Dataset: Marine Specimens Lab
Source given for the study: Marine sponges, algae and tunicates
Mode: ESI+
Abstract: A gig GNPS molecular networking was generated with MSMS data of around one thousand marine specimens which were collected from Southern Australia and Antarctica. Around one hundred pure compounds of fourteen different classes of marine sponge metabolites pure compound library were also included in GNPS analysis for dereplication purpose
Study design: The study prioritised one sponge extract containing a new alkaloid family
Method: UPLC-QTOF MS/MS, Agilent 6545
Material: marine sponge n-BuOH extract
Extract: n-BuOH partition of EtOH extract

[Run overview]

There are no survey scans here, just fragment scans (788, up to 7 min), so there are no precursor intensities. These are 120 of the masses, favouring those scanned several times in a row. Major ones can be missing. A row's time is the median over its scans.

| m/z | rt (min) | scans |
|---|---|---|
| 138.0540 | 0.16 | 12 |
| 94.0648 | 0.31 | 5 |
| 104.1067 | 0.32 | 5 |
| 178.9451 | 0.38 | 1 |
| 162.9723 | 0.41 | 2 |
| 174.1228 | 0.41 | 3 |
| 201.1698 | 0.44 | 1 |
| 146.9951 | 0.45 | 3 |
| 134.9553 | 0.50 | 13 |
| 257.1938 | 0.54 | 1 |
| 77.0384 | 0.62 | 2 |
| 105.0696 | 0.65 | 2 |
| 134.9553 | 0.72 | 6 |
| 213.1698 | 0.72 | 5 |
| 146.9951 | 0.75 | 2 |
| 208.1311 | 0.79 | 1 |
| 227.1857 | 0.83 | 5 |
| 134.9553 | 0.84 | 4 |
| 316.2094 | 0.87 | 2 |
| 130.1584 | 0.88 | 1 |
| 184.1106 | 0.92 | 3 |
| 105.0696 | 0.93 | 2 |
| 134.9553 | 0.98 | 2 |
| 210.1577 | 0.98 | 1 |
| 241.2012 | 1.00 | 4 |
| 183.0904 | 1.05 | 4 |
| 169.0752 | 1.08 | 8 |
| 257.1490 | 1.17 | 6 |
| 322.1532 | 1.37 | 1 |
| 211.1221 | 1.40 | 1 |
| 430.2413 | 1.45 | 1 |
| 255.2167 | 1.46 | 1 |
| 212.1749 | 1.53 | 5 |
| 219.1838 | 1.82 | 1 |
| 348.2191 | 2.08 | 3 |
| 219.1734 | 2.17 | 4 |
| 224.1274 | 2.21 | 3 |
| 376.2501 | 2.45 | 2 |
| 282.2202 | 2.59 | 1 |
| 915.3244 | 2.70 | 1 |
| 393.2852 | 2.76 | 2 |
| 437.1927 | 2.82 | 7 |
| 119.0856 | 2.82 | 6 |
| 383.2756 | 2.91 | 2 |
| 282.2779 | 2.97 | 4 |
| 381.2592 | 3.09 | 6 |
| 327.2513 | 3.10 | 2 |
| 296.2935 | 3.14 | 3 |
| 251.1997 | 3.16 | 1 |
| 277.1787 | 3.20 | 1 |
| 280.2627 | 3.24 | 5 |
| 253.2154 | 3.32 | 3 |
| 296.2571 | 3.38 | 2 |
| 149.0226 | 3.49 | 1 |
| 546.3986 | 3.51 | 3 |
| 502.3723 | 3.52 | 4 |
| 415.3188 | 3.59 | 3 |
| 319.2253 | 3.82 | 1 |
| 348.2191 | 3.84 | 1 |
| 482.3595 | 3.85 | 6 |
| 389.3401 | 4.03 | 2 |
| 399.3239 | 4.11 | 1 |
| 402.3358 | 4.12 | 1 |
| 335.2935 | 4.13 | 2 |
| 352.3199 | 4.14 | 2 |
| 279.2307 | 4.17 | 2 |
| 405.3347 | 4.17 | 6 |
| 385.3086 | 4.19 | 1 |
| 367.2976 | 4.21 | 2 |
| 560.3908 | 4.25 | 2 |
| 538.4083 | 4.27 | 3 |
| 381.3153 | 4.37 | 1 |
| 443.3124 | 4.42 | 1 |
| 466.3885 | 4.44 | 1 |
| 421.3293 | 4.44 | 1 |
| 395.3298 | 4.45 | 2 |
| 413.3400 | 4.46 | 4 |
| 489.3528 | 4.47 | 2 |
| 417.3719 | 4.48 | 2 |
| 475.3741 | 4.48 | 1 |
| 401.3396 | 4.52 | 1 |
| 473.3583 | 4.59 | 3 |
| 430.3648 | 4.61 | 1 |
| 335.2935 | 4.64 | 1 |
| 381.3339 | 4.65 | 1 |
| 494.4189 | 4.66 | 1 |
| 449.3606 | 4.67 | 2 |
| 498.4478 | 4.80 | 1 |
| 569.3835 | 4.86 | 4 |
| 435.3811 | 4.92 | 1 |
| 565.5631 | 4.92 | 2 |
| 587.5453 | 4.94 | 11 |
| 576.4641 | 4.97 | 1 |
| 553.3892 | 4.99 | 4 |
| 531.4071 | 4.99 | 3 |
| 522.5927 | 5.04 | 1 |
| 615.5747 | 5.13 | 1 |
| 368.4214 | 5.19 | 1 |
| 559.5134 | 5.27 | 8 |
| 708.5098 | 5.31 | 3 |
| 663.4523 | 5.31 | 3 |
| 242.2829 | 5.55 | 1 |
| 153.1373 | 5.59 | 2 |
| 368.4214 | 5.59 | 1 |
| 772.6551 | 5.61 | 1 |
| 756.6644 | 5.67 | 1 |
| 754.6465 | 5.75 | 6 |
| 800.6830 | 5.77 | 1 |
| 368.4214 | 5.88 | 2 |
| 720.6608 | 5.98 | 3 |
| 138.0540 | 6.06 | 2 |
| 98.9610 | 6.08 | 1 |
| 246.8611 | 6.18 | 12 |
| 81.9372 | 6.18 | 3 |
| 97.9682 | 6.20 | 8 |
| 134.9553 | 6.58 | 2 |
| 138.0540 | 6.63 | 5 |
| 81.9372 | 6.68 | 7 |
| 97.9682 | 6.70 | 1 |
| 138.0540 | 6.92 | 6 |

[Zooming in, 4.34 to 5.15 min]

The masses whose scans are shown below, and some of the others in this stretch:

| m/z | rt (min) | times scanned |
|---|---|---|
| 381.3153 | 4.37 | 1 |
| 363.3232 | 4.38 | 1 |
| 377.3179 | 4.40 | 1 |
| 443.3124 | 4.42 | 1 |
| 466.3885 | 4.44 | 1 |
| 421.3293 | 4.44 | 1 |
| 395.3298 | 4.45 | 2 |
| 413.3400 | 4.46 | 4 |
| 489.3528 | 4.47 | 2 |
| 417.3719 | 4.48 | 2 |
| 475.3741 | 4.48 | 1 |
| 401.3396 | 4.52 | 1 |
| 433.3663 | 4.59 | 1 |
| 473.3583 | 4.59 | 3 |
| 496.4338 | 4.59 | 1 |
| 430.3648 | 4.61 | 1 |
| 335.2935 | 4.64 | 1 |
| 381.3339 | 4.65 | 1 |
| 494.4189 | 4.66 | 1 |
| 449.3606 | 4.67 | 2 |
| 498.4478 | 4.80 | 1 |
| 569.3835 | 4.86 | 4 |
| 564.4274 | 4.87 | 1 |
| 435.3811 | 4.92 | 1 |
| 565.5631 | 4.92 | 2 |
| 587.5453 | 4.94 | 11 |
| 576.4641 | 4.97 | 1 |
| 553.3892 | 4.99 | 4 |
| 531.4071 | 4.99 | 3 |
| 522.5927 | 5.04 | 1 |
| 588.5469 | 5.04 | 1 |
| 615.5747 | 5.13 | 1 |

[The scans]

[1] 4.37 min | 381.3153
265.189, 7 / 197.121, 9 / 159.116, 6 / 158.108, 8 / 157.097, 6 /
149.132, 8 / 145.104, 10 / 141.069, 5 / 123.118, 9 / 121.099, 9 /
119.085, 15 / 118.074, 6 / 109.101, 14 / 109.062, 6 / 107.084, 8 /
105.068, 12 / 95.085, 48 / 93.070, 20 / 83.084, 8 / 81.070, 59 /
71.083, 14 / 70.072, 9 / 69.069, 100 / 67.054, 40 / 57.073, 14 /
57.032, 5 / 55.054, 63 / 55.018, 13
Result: Ion formula probably C27H41O+. Another ion of the same compound would help confirm this. Estimated probability 0.77.
Peak assignments: 55.018: C3H3O+; 55.054: C4H7+; 57.032: C3H5O+; 67.054: C5H7+; 69.069: C5H9+; 81.070: C6H9+; 83.084: C6H11+; 93.070: C7H9+; 95.085: C7H11+; 107.084: C8H11+; 109.101: C8H13+; 119.085: C9H11+; 123.118: C9H15+; 141.069: C11H9+; 149.132: C11H17+; 159.116: C12H15+

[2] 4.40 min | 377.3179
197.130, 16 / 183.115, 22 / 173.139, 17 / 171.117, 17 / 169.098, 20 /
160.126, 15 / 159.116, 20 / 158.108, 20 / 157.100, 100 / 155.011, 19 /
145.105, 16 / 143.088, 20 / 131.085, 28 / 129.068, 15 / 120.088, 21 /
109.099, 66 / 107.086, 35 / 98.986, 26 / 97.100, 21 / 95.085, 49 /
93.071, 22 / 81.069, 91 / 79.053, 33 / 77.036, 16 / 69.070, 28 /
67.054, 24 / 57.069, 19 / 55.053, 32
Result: Composition C28H41+; not identified further. Another ion of the same compound would help confirm this. Estimated probability 0.95.
Peak assignments: 55.053: C4H7+; 57.069: C4H9+; 67.054: C5H7+; 69.070: C5H9+; 79.053: C6H7+; 81.069: C6H9+; 93.071: C7H9+; 95.085: C7H11+; 97.100: C7H13+; 107.086: C8H11+; 131.085: C10H11+; 157.100: C12H13+; 159.116: C12H15+; 171.117: C13H15+; 183.115: C14H15+

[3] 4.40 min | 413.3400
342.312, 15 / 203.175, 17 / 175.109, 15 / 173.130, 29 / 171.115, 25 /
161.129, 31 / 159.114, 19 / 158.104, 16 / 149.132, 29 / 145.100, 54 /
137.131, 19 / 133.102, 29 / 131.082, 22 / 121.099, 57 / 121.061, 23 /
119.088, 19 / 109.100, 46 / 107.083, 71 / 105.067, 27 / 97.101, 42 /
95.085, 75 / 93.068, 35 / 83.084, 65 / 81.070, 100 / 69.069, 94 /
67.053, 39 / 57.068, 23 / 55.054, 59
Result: Likely formula C28H44O2 ([M+H]+, ion C28H45O2+). Estimated probability 0.74.
Peak assignments: 55.054: C4H7+; 67.053: C5H7+; 69.069: C5H9+; 81.070: C6H9+; 83.084: C6H11+; 95.085: C7H11+; 97.101: C7H13+; 109.100: C8H13+; 133.102: C10H13+; 137.131: C10H17+; 145.100: C11H13+; 149.132: C11H17+; 171.115: C13H15+
Ranked candidates for C28H44O2 [M+H]+: C=C(CCC(C)C1CCC2C3C(=O)C=C4CC(O)CCC4(C)C3CCC12C)C(C)C: 17%; something else: 83%

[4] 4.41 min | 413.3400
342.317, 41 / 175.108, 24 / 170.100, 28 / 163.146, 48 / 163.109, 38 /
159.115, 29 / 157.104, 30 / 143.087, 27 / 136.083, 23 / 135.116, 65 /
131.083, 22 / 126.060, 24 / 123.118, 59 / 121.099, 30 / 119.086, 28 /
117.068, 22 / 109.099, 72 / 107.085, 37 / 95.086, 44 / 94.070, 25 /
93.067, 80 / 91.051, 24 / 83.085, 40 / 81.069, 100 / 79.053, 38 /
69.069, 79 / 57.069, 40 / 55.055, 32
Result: Likely formula C28H44O2 ([M+H]+, ion C28H45O2+). Estimated probability 0.73.
Peak assignments: 55.055: C4H7+; 57.069: C4H9+; 69.069: C5H9+; 79.053: C6H7+; 81.069: C6H9+; 83.085: C6H11+; 95.086: C7H11+; 107.085: C8H11+; 119.086: C9H11+; 123.118: C9H15+; 135.116: C10H15+; 143.087: C11H11+; 159.115: C12H15+; 163.146: C12H19+
Ranked candidates for C28H44O2 [M+H]+: C=C(CCC(C)C1CCC2C3C(=O)C=C4CC(O)CCC4(C)C3CCC12C)C(C)C: 17%; something else: 83%

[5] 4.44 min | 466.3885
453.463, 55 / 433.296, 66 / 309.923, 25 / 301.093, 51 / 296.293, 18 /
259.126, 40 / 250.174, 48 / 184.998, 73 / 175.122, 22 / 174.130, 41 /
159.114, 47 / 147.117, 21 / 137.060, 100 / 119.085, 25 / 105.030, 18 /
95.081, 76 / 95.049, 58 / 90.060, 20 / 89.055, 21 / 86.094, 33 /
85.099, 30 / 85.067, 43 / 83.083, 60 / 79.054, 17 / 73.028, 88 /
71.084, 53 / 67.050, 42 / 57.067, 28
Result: Ion formula probably C28H52NO4+. Much of the strong signal is not assigned to this ion.

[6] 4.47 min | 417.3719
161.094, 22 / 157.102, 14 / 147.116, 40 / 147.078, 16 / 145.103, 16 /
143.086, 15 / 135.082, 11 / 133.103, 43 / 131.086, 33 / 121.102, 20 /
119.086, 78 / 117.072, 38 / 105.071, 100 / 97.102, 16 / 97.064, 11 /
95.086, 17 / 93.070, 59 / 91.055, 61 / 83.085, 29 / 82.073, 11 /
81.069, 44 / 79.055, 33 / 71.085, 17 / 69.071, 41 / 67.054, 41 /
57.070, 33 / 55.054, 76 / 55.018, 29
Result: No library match. Formula candidates: C28H49O2+, score 0.74. Assuming C28H49O2+: peaks explained: 157.102 C12H13+, 147.116 C11H15+, 143.086 C11H11+, 131.086 C10H11+, 121.102 C9H13+, 119.086 C9H11+, 105.071 C8H9+, 97.102 C7H13+, 97.064 C6H9O+, 95.086 C7H11+, 93.070 C7H9+, 91.055 C7H7+, 83.085 C6H11+, 81.069 C6H9+, 79.055 C6H7+, 71.085 C5H11+, 69.071 C5H9+, 67.054 C5H7+, 57.070 C4H9+, 55.054 C4H7+, 55.018 C3H3O+.

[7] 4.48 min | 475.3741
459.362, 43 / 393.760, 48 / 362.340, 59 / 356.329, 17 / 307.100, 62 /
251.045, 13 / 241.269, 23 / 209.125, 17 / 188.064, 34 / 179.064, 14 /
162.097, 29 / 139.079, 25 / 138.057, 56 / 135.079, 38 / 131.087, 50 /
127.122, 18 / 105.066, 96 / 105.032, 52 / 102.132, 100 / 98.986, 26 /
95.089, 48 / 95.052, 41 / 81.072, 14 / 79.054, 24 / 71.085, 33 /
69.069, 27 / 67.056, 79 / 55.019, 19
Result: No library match. Formula: undetermined. Low-mass fragments fit 127.122 C7H15N2+, 79.054 C6H7+, 71.085 C5H11+, 69.069 C5H9+.

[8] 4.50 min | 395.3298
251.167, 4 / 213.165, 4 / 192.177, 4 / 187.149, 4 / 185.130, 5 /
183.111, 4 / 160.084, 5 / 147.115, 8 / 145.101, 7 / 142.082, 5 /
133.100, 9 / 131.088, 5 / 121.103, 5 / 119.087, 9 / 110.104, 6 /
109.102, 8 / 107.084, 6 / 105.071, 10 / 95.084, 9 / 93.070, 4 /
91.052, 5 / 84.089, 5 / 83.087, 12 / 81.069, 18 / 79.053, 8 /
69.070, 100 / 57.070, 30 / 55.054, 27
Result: Ion formula probably C28H43O+. Estimated probability 0.89.
Peak assignments: 55.054: C4H7+; 57.070: C4H9+; 69.070: C5H9+; 79.053: C6H7+; 81.069: C6H9+; 93.070: C7H9+; 95.084: C7H11+; 109.102: C8H13+; 119.087: C9H11+; 133.100: C10H13+; 145.101: C11H13+; 147.115: C11H15+

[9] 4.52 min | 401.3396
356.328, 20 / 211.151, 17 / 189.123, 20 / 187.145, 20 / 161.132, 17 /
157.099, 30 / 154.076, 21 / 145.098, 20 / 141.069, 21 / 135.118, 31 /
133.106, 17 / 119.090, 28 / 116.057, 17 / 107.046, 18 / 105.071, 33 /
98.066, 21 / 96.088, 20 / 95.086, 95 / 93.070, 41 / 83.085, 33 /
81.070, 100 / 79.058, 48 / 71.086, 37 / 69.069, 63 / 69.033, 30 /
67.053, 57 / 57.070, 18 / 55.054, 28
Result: Composition C27H45O2+; not identified further. Estimated probability 0.99.
Peak assignments: 55.054: C4H7+; 57.070: C4H9+; 67.053: C5H7+; 69.033: C4H5O+; 69.069: C5H9+; 71.086: C5H11+; 81.070: C6H9+; 83.085: C6H11+; 93.070: C7H9+; 95.086: C7H11+; 135.118: C10H15+; 141.069: C11H9+; 161.132: C12H17+
Ranked candidates for C27H44O2 [M+H]+: alfacalcidol, C=C1C(=CC=C2CCCC3(C)C2CCC3C(C)CCCC(C)C)CC(O)CC1O: 11%; 7-Oxocholesterol, CC(C)CCCC(C)C1CCC2C3C(=O)C=C4CC(O)CCC4(C)C3CCC12C: 4%; CC(C)CCCC(C)C1CCC2C3CC(=O)OC45CC4CCC5(C)C3CCC12C: 3%; something else: 82%

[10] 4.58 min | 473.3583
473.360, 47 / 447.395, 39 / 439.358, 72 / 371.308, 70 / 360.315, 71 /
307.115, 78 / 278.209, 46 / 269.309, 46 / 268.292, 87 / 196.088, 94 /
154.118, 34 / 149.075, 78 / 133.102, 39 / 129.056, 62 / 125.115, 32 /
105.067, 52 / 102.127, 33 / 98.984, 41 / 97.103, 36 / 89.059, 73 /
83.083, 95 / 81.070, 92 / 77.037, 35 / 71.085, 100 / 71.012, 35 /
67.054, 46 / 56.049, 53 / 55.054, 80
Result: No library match. Formula: undetermined. Low-mass fragments fit 102.127 C6H16N+, 89.059 C4H9O2+, 81.070 C6H9+, 71.085 C5H11+, 71.012 C3H3O2+, 56.049 C3H6N+, 55.054 C4H7+.

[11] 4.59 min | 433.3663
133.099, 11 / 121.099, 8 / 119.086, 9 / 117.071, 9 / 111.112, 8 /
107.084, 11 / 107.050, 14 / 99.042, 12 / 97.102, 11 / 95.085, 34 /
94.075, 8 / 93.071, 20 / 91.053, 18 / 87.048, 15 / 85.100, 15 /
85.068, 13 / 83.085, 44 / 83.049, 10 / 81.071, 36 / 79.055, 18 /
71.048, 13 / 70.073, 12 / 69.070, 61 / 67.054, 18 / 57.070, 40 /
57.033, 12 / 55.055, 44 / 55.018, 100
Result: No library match. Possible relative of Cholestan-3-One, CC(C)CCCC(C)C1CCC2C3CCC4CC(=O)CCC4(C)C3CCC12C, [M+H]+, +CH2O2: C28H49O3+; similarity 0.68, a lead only. Formula candidates: C28H49O3+, score 0.77. If right, neutral C28H48O3, [M+H]+. Assuming C28H49O3+: fragment formulas: 119.086 C9H11+, 117.071 C9H9+, 107.084 C8H11+, 107.050 C7H7O+, 97.102 C7H13+, 95.085 C7H11+, 93.071 C7H9+, 85.100 C6H13+, 83.085 C6H11+, 83.049 C5H7O+, 81.071 C6H9+, 79.055 C6H7+, 71.048 C4H7O+, 69.070 C5H9+, 67.054 C5H7+, 57.070 C4H9+, 57.033 C3H5O+, 55.055 C4H7+, 55.018 C3H3O+.

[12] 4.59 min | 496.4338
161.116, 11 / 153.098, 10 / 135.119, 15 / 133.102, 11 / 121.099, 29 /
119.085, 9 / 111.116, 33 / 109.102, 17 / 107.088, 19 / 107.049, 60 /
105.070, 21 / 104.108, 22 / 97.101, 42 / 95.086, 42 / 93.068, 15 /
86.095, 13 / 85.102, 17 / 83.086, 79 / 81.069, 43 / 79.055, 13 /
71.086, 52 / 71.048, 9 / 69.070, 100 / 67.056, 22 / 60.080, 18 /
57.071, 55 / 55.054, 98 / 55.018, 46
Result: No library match. Formula candidates: C30H58NO4+, score 0.80. Assuming C30H58NO4+: assigned product ions: 161.116 C8H17O3+, 133.102 C10H13+, 119.085 C9H11+, 111.116 C8H15+, 109.102 C8H13+, 107.049 C7H7O+, 105.070 C8H9+, 104.108 C5H14NO+, 97.101 C7H13+, 95.086 C7H11+, 86.095 C5H12N+, 85.102 C6H13+, 83.086 C6H11+, 81.069 C6H9+, 79.055 C6H7+, 71.086 C5H11+, 71.048 C4H7O+, 69.070 C5H9+, 60.080 C3H10N+, 57.071 C4H9+, 55.054 C4H7+, 55.018 C3H3O+.

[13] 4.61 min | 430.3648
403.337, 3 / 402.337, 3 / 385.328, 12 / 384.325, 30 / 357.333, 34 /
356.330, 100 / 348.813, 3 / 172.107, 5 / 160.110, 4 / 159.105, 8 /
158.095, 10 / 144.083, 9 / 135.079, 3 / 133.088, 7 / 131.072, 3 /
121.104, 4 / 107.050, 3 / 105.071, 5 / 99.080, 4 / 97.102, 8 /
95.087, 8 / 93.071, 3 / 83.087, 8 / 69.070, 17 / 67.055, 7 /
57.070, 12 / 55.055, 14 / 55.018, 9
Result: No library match. Formula: undetermined. Neutral losses: C2H6O to 384.325. Low-mass fragments fit 105.071 C8H9+, 97.102 C7H13+, 95.087 C7H11+, 83.087 C6H11+, 69.070 C5H9+, 67.055 C5H7+, 57.070 C4H9+, 55.055 C4H7+, 55.018 C3H3O+.

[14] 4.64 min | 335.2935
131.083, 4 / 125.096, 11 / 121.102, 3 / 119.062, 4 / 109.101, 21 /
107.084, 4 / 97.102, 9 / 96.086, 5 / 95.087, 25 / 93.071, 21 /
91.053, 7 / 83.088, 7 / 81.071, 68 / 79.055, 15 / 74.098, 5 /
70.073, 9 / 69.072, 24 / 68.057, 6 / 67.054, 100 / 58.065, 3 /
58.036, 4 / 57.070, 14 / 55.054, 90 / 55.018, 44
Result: Composition C22H39O2+; not identified further. Estimated probability 0.99.
Peak assignments: 55.018: C3H3O+; 55.054: C4H7+; 57.070: C4H9+; 67.054: C5H7+; 79.055: C6H7+; 81.071: C6H9+; 91.053: C7H7+; 93.071: C7H9+; 97.102: C7H13+; 109.101: C8H13+; 125.096: C8H13O+

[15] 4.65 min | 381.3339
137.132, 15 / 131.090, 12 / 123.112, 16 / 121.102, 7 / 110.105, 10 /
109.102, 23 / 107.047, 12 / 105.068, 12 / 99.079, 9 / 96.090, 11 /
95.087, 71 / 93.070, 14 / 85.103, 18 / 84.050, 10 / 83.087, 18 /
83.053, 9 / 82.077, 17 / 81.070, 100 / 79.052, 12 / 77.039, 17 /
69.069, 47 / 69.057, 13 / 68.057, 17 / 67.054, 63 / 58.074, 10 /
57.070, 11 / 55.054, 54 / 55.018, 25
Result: Composition C24H45O3+; not identified further. Estimated probability 0.99.
Peak assignments: 55.018: C3H3O+; 55.054: C4H7+; 57.070: C4H9+; 67.054: C5H7+; 69.069: C5H9+; 77.039: C6H5+; 81.070: C6H9+; 93.070: C7H9+; 95.087: C7H11+; 99.079: C6H11O+; 109.102: C8H13+; 121.102: C9H13+; 137.132: C10H17+

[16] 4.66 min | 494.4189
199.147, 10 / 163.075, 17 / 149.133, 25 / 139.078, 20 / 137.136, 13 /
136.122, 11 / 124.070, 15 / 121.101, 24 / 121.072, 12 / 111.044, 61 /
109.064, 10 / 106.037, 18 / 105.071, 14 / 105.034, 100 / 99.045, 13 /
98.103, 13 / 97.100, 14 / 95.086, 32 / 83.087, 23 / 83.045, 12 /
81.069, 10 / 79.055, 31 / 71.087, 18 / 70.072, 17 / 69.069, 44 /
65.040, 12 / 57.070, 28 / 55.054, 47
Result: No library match. Formula candidates: C30H56NO4+, score 0.78. If right, neutral C30H55NO4, [M+H]+. Assuming C30H56NO4+: assigned product ions: 199.147 C15H19+, 163.075 C10H11O2+, 149.133 C11H17+, 121.101 C9H13+, 111.044 C6H7O2+, 109.064 C7H9O+, 105.034 C7H5O+, 99.045 C5H7O2+, 97.100 C7H13+, 95.086 C7H11+, 83.087 C6H11+, 81.069 C6H9+, 79.055 C6H7+, 69.069 C5H9+, 65.040 C5H5+, 57.070 C4H9+, 55.054 C4H7+.

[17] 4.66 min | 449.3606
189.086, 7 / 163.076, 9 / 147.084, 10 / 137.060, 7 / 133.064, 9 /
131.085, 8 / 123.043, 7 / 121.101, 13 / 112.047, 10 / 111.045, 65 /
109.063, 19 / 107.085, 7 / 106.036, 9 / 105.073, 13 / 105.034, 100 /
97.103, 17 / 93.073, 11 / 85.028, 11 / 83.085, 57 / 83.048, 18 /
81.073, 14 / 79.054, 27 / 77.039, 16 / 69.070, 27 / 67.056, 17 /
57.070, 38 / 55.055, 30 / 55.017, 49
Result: Ion formula probably C28H49O4+. Estimated probability 0.51.
Peak assignments: 55.017: C3H3O+; 55.055: C4H7+; 57.070: C4H9+; 69.070: C5H9+; 77.039: C6H5+; 79.054: C6H7+; 83.048: C5H7O+; 83.085: C6H11+; 85.028: C4H5O2+; 105.034: C7H5O+; 107.085: C8H11+; 111.045: C6H7O2+; 121.101: C9H13+; 123.043: C7H7O2+; 131.085: C10H11+; 133.064: C9H9O+; 137.060: C8H9O2+; 163.076: C10H11O2+

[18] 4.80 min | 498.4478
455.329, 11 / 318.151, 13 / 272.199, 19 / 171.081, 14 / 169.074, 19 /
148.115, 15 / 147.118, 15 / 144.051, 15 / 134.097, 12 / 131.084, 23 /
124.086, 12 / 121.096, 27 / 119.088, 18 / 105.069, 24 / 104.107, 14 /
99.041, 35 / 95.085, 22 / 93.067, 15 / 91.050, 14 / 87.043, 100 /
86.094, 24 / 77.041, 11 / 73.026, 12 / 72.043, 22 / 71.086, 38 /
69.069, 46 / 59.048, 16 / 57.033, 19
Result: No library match. Formula candidates: C30H60NO4+, score 0.44. Low-mass fragments fit 147.118 C11H15+, 134.097 C9H12N+, 121.096 C4H13N2O2+, 104.107 C5H14NO+, 95.085 C7H11+, 87.043 C4H7O2+, 72.043 C3H6NO+, 71.086 C5H11+, 69.069 C5H9+, 59.048 C3H7O+, 57.033 C3H5O+.

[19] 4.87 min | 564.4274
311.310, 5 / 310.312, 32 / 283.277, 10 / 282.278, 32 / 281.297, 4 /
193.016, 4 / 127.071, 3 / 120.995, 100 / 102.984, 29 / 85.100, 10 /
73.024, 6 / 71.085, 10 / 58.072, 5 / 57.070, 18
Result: Composition C30H62NO6S+; not identified further. Estimated probability 0.97.
Peak assignments: 57.070: C4H9+; 71.085: C5H11+; 85.100: C6H13+; 102.984: C3H3O2S+; 120.995: C3H5O3S+; 193.016: C6H9O5S+; 282.278: C18H36NO+; 310.312: C20H40NO+

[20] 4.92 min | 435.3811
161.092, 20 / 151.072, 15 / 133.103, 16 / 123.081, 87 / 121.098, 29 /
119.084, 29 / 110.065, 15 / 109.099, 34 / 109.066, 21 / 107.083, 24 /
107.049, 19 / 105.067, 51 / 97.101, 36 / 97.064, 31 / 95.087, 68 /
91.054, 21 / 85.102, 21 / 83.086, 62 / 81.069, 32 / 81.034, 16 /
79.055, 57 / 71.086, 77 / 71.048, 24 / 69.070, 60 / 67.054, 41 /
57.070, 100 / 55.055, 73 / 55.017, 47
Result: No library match. Formula candidates: C28H51O3+, score 0.76. Assuming C28H51O3+: peaks explained: 123.081 C8H11O+, 119.084 C9H11+, 107.049 C7H7O+, 97.101 C7H13+, 97.064 C6H9O+, 95.087 C7H11+, 91.054 C7H7+, 85.102 C6H13+, 83.086 C6H11+, 81.069 C6H9+, 81.034 C5H5O+, 79.055 C6H7+, 71.086 C5H11+, 71.048 C4H7O+, 69.070 C5H9+, 67.054 C5H7+, 57.070 C4H9+, 55.055 C4H7+, 55.017 C3H3O+.

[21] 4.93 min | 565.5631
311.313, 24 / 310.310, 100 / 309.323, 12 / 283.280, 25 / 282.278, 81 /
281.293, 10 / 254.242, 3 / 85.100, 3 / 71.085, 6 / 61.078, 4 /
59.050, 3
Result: [M+H]+ of C36H72N2O2; probably N-[2-(hexadecanoylamino)ethyl]octadecanamide, CCCCCCCCCCCCCCCCCC(=O)NCCNC(=O)CCCCCCCCCCCCCCC or a near isomer. Estimated probability 0.71.
Peak assignments: 71.085: C5H11+; 281.293: C18H37N2+; 282.278: C18H36NO+; 309.323: C20H41N2+; 310.310: C20H40NO+

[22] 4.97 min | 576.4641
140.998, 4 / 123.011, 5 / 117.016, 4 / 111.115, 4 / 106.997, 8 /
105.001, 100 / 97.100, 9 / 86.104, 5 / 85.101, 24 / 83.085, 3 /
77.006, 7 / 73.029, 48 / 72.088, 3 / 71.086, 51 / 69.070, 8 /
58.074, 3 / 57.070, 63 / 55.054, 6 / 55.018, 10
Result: Likely formula C32H62O5S ([M+NH4]+, ion C32H66NO5S+). Estimated probability 0.88.
Peak assignments: 55.018: C3H3O+; 55.054: C4H7+; 57.070: C4H9+; 69.070: C5H9+; 71.086: C5H11+; 73.029: C3H5O2+; 77.006: C2H5OS+; 85.101: C6H13+; 97.100: C7H13+; 105.001: C3H5O2S+; 106.997: C2H3O5+; 123.011: C3H7O3S+
Ranked candidates for C32H62O5S [M+NH4]+: CCCCCCCCCCCCCCOC(=O)CCS(=O)CCC(=O)OCCCCCCCCCCCC (in silico): 20%; something else: 80%

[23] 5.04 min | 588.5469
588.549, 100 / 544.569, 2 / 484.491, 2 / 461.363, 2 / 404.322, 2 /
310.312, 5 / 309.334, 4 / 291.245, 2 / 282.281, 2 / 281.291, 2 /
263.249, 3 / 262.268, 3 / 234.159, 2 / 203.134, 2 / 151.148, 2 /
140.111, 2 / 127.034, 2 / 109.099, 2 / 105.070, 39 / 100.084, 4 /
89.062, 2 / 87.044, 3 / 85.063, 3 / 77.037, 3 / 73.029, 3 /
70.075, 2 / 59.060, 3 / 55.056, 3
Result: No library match. Formula: undetermined. Low-mass fragments fit 105.070 C8H9+, 87.044 C4H7O2+, 73.029 C3H5O2+, 59.060 C2H7N2+.

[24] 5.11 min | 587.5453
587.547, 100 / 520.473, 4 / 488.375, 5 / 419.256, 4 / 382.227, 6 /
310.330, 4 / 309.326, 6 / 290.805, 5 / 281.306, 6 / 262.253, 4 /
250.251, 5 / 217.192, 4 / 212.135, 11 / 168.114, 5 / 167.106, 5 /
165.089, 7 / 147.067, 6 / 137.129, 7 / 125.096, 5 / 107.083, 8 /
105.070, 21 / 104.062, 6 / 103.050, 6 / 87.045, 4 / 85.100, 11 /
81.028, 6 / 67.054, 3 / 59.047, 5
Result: Comes out with scan 21, and together they fit one molecule, C36H72N2O2, as [M+H]+ there and [M+Na]+ here. Tentatively N-[2-(hexadecanoylamino)ethyl]octadecanamide, CCCCCCCCCCCCCCCCCC(=O)NCCNC(=O)CCCCCCCCCCCCCCC or a related isomer (C36H72N2O2, [M+Na]+). Another ion of the same compound would help confirm this. Estimated probability 0.68.
Peak assignments: 67.054: C5H7+; 85.100: C6H13+; 87.045: C4H7O2+; 103.050: C3H7N2O2+; 105.070: C8H9+; 125.096: C8H13O+; 165.089: C8H14NaO2+; 167.106: C10H15O2+; 262.253: C18H32N+; 309.326: C20H41N2+; 587.547: C36H72N2NaO2+ (precursor)

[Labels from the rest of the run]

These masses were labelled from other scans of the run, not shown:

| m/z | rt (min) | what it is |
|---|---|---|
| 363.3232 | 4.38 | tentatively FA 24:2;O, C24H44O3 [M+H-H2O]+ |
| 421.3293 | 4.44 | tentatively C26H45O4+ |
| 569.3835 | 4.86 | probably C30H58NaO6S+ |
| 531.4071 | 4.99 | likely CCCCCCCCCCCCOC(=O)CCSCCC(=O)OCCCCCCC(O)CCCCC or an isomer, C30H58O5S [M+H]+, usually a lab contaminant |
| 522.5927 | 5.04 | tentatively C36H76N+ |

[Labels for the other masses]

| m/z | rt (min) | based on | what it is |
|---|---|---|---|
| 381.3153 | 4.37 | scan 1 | tentatively C27H41O+ |
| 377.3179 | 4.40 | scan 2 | probably C28H41+ |
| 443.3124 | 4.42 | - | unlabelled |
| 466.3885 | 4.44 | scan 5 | tentatively C28H52NO4+ (the spectrum may be mixed) |
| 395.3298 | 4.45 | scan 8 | tentatively C28H43O+ |
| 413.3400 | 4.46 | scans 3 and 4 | probably C28H44O2 [M+H]+ |
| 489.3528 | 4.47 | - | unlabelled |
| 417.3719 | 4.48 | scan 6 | unlabelled |
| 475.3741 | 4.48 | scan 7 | unlabelled |
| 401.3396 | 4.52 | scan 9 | C27H45O2+ |
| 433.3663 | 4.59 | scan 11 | unlabelled |
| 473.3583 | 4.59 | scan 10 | unlabelled |
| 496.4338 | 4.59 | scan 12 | unlabelled |
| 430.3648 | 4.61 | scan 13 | unlabelled |
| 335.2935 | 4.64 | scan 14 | C22H39O2+ |
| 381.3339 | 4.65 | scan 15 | C24H45O3+ |
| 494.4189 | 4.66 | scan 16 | unlabelled |
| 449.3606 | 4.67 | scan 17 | tentatively C28H49O4+ |
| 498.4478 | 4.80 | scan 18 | unlabelled |
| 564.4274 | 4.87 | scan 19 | C30H62NO6S+ |
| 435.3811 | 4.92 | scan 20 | unlabelled |
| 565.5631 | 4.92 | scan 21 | likely N-[2-(hexadecanoylamino)ethyl]octadecanamide or an isomer, C36H72N2O2 [M+H]+, usually a lab contaminant |
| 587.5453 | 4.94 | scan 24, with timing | probably [M+Na]+ of the molecule that gives 565.5631 (likely N-[2-(hexadecanoylamino)ethyl]octadecanamide or an isomer), usually a lab contaminant |
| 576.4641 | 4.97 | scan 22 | probably C32H62O5S [M+NH4]+ |
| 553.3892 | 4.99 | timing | probably [M+Na]+ of the molecule that gives 531.4071 (likely CCCCCCCCCCCCOC(=O)CCSCCC(=O)OCCCCCCC(O)CCCCC or an isomer), usually a lab contaminant |
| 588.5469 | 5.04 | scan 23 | unlabelled |
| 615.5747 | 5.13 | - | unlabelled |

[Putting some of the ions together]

- At 4.92 min, 2 masses probably come from one molecule, likely N-[2-(hexadecanoylamino)ethyl]octadecanamide or an isomer (C36H72N2O2), usually a lab contaminant: 565.5631 [M+H]+ and 587.5453 [M+Na]+.
- At 4.99 min, 2 masses probably come from one molecule, likely CCCCCCCCCCCCOC(=O)CCSCCC(=O)OCCCCCCC(O)CCCCC or an isomer (C30H58O5S), usually a lab contaminant: 531.4071 [M+H]+ and 553.3892 [M+Na]+.